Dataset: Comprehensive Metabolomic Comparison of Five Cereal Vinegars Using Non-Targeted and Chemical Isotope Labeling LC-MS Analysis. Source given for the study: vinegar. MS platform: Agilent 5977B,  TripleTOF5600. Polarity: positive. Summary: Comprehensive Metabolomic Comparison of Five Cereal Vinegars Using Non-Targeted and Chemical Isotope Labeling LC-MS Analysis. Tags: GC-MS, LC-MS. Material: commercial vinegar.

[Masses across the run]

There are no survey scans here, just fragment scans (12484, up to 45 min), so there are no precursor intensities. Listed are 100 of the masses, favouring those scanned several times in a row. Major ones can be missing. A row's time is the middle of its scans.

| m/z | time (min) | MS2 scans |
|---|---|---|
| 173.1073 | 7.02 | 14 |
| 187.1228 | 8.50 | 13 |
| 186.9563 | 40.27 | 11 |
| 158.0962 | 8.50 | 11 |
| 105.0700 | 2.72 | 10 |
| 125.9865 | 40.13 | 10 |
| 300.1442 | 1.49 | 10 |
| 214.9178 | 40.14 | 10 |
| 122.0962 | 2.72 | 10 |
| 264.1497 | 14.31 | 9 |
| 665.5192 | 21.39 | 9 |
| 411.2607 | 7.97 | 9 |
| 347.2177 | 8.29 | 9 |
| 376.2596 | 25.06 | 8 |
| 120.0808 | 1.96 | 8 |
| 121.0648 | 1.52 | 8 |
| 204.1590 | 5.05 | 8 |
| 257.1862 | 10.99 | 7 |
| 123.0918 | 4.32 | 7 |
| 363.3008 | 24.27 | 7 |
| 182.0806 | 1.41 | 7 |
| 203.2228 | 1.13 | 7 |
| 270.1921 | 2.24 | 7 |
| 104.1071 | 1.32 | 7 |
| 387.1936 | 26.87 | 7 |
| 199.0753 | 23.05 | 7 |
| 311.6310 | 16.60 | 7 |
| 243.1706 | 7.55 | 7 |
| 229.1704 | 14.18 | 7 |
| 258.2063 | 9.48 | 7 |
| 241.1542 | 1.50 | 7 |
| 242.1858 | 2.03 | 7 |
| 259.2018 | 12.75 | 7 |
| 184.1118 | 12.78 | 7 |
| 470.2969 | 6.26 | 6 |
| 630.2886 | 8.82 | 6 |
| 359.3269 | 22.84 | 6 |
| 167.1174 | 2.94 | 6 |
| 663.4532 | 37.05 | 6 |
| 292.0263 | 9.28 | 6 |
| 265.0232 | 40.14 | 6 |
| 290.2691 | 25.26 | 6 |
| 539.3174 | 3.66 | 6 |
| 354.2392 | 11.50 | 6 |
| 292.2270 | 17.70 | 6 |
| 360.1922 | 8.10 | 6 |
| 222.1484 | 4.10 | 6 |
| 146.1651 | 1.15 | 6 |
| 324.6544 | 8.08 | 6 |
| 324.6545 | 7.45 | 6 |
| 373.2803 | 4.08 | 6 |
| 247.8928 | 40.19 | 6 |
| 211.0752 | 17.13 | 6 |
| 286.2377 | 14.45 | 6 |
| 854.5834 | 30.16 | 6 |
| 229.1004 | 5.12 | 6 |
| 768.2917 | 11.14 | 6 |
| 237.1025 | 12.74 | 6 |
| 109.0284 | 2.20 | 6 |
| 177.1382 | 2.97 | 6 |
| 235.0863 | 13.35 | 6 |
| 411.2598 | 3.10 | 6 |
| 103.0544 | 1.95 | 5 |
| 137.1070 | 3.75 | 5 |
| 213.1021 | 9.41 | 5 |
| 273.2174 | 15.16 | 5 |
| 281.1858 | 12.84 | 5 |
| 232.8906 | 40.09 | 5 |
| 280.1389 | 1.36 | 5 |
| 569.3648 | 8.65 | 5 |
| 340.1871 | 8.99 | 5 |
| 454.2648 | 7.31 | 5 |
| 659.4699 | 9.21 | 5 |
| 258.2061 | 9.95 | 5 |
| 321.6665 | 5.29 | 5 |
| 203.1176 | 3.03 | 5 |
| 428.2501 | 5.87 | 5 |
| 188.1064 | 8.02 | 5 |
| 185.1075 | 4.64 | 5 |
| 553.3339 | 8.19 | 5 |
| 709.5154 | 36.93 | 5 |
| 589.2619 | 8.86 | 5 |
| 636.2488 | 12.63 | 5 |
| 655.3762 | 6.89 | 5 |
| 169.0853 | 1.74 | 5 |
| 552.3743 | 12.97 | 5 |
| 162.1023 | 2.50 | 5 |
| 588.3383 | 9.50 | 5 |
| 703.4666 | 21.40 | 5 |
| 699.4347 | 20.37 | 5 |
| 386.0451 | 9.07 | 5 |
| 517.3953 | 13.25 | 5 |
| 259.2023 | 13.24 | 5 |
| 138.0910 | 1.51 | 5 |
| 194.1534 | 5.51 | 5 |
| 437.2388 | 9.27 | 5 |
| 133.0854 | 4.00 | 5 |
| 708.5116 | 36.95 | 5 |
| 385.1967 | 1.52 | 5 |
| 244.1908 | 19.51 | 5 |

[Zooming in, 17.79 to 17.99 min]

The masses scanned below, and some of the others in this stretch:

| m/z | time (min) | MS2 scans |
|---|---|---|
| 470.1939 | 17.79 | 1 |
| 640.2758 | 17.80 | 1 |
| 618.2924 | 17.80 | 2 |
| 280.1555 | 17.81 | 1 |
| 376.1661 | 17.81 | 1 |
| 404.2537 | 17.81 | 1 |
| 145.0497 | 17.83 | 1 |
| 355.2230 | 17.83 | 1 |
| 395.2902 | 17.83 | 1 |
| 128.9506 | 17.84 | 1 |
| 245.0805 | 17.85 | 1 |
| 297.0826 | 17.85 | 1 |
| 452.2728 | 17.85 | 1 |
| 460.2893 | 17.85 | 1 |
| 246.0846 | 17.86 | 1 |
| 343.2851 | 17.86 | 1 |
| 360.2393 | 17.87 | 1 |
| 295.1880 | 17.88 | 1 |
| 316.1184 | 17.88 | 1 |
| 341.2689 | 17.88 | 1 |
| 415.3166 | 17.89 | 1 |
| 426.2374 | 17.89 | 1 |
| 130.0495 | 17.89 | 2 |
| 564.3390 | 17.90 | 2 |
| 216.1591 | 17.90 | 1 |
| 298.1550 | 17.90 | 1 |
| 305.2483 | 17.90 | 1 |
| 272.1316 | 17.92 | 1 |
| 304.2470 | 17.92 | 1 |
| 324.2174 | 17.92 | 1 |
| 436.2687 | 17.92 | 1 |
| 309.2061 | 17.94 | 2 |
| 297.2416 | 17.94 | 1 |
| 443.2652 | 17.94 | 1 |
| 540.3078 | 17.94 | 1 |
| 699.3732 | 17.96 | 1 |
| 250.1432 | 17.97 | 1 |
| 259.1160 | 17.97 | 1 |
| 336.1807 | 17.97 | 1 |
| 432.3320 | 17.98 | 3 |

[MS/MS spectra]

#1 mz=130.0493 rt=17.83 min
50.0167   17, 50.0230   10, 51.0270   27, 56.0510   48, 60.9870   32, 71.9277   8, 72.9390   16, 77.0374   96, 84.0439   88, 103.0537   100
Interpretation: Losses from the precursor: CH2O2 to 84.0439. The ion is C5H8NO3+. Possibly formed in the source. Some main peaks are unassigned, so the spectrum may be mixed.

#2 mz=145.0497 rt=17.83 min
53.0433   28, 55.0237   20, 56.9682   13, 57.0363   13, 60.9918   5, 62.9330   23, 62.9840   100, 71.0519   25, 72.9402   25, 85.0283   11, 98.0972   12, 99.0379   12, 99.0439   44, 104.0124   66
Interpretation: Losses from the precursor: CH2O2 to 99.0439, C2H4O2 to 85.0283. Best ion formula, uncertain: C6H9O4+. The call may need more than this one scan. Some main peaks are unassigned, so the spectrum may be mixed.

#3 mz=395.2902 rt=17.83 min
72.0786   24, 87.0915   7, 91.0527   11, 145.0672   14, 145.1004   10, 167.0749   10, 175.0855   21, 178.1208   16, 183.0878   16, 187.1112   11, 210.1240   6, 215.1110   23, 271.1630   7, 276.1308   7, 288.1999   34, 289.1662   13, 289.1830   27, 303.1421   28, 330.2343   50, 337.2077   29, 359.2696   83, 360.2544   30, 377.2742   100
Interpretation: Losses from the precursor: H2O + NH3 to 360.2544, 2 H2O to 359.2696. Best ion formula, uncertain: C22H39N2O4+. Another ion of the same compound would help confirm this.

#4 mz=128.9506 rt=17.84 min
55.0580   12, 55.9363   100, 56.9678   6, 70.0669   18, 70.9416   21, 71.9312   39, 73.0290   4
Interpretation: Likely inorganic or metal-containing ion. Estimated probability 0.80.

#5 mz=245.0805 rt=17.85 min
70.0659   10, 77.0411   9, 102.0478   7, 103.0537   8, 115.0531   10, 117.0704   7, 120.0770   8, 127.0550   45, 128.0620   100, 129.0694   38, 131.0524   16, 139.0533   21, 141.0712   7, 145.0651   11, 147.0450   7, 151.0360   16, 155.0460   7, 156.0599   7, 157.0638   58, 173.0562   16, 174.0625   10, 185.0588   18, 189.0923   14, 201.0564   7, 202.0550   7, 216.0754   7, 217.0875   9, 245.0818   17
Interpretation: Fragments: 157.0638 C11H9O+, 127.0550 C10H7+. C14H13O4+; most likely C14H12O4 as [M+H]+. No structure assigned. Estimated probability 0.92.

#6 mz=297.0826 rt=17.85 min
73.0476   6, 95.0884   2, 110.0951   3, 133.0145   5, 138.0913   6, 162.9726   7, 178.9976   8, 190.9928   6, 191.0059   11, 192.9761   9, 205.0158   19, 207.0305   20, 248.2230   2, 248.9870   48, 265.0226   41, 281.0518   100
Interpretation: Likely siloxane background ion. Estimated probability 0.95.

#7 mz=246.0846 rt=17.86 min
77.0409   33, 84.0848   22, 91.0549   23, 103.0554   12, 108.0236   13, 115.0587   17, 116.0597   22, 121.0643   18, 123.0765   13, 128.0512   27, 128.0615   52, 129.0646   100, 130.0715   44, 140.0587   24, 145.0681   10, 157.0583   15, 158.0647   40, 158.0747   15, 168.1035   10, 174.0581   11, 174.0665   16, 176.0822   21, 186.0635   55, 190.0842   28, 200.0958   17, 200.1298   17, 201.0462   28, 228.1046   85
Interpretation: Losses from the precursor: C2H4O2 to 186.0635. Best ion formula, uncertain: C14H13O4+. What was isolated is the M+1 isotope of that ion.

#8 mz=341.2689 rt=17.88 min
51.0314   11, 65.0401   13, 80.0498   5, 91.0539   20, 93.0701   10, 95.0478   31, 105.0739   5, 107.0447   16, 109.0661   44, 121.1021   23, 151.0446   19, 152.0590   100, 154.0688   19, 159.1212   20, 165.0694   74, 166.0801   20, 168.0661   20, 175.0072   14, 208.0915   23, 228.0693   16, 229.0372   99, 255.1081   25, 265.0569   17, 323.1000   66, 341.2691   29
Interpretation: Small ions: 121.1021 C9H13+, 93.0701 C7H9+, 91.0539 C7H7+. No formula scored well. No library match.

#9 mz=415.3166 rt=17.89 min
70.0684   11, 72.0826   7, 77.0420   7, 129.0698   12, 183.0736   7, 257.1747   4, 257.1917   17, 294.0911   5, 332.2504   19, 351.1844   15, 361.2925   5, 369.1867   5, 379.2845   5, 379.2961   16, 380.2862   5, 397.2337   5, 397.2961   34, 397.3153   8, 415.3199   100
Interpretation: Losses from the precursor: 2 H2O to 379.2961. Small ions: 129.0698 C10H9+. No formula scored well. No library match.

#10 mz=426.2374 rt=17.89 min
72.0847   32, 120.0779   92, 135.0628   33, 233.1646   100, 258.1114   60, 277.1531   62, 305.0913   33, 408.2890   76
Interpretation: C22H33N3NaO4+; most likely C22H33N3O4 as [M+Na]+. No structure assigned. Another ion of the same compound would help confirm this. Estimated probability 0.85.

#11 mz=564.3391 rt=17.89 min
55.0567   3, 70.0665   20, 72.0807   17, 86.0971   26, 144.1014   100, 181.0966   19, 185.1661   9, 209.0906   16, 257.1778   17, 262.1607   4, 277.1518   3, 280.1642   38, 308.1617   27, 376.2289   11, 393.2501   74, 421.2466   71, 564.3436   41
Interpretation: Fragments: 393.2501 C20H33N4O4+, 280.1642 C14H22N3O3+, 144.1014 C7H14NO2+. C28H46N5O7+; most likely C28H45N5O7 as [M+H]+. No structure assigned. Estimated probability 0.92. Class: Polypeptides.

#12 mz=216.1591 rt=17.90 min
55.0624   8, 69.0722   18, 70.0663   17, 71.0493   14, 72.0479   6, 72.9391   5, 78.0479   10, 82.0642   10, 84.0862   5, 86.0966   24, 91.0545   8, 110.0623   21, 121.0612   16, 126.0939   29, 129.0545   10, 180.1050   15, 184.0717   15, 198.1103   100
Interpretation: Assigned ions: 86.0966 C5H12N+, 70.0663 C4H8N+. C11H22NO3+; most likely C11H21NO3 as [M+H]+. No structure assigned. Some main peaks are unassigned, so the spectrum may be mixed.

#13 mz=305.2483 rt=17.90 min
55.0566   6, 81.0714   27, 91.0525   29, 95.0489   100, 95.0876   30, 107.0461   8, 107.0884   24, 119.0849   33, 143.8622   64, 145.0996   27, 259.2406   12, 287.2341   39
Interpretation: Best ion formula, uncertain: C20H33O2+. The call may need more than this one scan.

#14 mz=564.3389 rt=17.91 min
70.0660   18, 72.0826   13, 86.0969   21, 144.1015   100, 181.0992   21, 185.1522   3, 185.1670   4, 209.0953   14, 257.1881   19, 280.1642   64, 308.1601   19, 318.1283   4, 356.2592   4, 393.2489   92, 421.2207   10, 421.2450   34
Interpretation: Peaks explained: 393.2489 C20H33N4O4+, 144.1015 C7H14NO2+. C28H46N5O7+; most likely C28H45N5O7 as [M+H]+. No structure assigned. Estimated probability 0.91. Class: Polypeptides.

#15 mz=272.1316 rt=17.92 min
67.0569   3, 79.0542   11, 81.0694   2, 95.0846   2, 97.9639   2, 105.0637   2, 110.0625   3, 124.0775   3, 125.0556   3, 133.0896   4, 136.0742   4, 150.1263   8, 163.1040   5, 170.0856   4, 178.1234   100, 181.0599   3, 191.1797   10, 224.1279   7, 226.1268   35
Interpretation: Losses from the precursor: CH2O2 to 226.1268. Assigned product ions: 226.1268 C12H20NOS+, 178.1234 C11H16NO+, 79.0542 C6H7+. Best ion formula, uncertain: C13H22NO3S+. Estimated probability 0.55.

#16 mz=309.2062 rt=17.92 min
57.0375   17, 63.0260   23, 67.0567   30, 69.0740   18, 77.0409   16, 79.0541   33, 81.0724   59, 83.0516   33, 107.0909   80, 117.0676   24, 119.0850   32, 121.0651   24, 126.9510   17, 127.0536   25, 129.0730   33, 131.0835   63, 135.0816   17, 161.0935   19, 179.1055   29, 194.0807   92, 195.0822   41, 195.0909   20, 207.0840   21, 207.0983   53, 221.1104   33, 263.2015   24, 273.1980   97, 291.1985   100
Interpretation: Losses from the precursor: CH2O2 to 263.2015. Peaks explained: 179.1055 C11H15O2+, 119.0850 C9H11+, 79.0541 C6H7+. The ion is C18H29O4+.

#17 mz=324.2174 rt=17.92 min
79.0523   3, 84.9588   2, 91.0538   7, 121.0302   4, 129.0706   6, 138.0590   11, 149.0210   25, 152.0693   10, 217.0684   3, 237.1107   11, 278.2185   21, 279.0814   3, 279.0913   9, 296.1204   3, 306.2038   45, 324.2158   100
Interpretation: Fragments: 237.1107 C13H17O4+, 129.0706 C10H9+, 91.0538 C7H7+. Best ion formula, uncertain: C18H30NO4+.

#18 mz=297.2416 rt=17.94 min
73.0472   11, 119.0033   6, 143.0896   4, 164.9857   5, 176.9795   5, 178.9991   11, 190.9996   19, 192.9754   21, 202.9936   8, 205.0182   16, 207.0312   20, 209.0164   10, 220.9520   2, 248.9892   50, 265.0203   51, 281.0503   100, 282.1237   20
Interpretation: Likely siloxane background ion. Estimated probability 0.95.

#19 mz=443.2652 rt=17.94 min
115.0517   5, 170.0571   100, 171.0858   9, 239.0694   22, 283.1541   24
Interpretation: Best ion formula, uncertain: C24H35N4O4+. Another ion of the same compound would help confirm this. Estimated probability 0.74.

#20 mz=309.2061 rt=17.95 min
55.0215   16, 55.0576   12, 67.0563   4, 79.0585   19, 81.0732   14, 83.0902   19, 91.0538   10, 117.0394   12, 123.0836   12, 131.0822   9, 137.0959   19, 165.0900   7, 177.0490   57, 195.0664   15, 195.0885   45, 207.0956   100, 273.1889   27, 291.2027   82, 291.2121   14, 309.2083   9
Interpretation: The ion is C18H29O4+. A better scan would help confirm this. Some main peaks are unassigned, so the spectrum may be mixed.

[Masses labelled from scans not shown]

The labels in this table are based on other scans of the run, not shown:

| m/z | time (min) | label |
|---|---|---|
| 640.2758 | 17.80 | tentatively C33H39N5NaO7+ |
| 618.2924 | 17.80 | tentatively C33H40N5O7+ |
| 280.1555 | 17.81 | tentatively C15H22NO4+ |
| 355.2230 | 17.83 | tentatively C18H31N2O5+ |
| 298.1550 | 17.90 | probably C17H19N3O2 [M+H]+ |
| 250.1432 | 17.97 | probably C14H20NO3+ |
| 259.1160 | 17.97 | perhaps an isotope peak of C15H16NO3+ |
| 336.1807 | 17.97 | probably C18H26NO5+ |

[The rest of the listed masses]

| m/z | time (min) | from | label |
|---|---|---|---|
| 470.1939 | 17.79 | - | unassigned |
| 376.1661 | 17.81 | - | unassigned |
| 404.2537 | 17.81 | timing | probably [M+H]+ of the molecule that gives 426.2374 (C22H33N3O4) |
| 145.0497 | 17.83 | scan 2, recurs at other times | tentatively C6H9O4+ (the spectrum may be mixed) (perhaps background, or a peak's tail) |
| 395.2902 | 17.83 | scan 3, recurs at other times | tentatively C22H39N2O4+ (perhaps background, or a peak's tail) |
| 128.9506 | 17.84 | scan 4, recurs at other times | probably an inorganic or metal-containing ion (perhaps background, or a peak's tail) |
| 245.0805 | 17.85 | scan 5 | probably C14H12O4 [M+H]+ |
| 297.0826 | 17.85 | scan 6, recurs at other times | probably a siloxane background ion (perhaps background, or a peak's tail) |
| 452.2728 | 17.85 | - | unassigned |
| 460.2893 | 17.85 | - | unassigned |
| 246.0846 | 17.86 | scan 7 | perhaps an isotope peak of C14H13O4+ |
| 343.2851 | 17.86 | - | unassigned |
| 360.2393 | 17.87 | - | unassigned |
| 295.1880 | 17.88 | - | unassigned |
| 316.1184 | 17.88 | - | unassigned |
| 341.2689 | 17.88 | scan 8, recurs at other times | unassigned (perhaps background, or a peak's tail) |
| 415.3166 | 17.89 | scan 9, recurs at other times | unassigned (perhaps background, or a peak's tail) |
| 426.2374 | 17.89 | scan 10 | probably C22H33N3O4 [M+Na]+ |
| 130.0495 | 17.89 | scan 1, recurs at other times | probably C5H8NO3+ (the spectrum may be mixed) (perhaps background, or a peak's tail) |
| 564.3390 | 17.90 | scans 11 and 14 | probably C28H45N5O7 [M+H]+ |
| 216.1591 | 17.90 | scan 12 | probably C11H21NO3 [M+H]+ (the spectrum may be mixed) |
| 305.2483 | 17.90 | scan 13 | tentatively C20H33O2+ |
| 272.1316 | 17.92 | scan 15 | tentatively C13H22NO3S+ |
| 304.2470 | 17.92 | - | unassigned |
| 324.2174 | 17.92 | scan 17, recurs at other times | tentatively C18H30NO4+ (perhaps background, or a peak's tail) |
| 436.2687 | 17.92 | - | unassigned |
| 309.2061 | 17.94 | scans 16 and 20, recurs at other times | probably C18H29O4+ (perhaps background, or a peak's tail) |
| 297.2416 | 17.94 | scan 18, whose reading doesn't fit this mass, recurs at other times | unassigned (perhaps background, or a peak's tail) |
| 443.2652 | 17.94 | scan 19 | tentatively C24H35N4O4+ |
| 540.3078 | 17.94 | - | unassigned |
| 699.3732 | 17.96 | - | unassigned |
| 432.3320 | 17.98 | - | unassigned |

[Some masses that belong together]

- At 17.89 min, 2 masses probably come from one molecule, C22H33N3O4: 426.2374 [M+Na]+ and 404.2537 [M+H]+.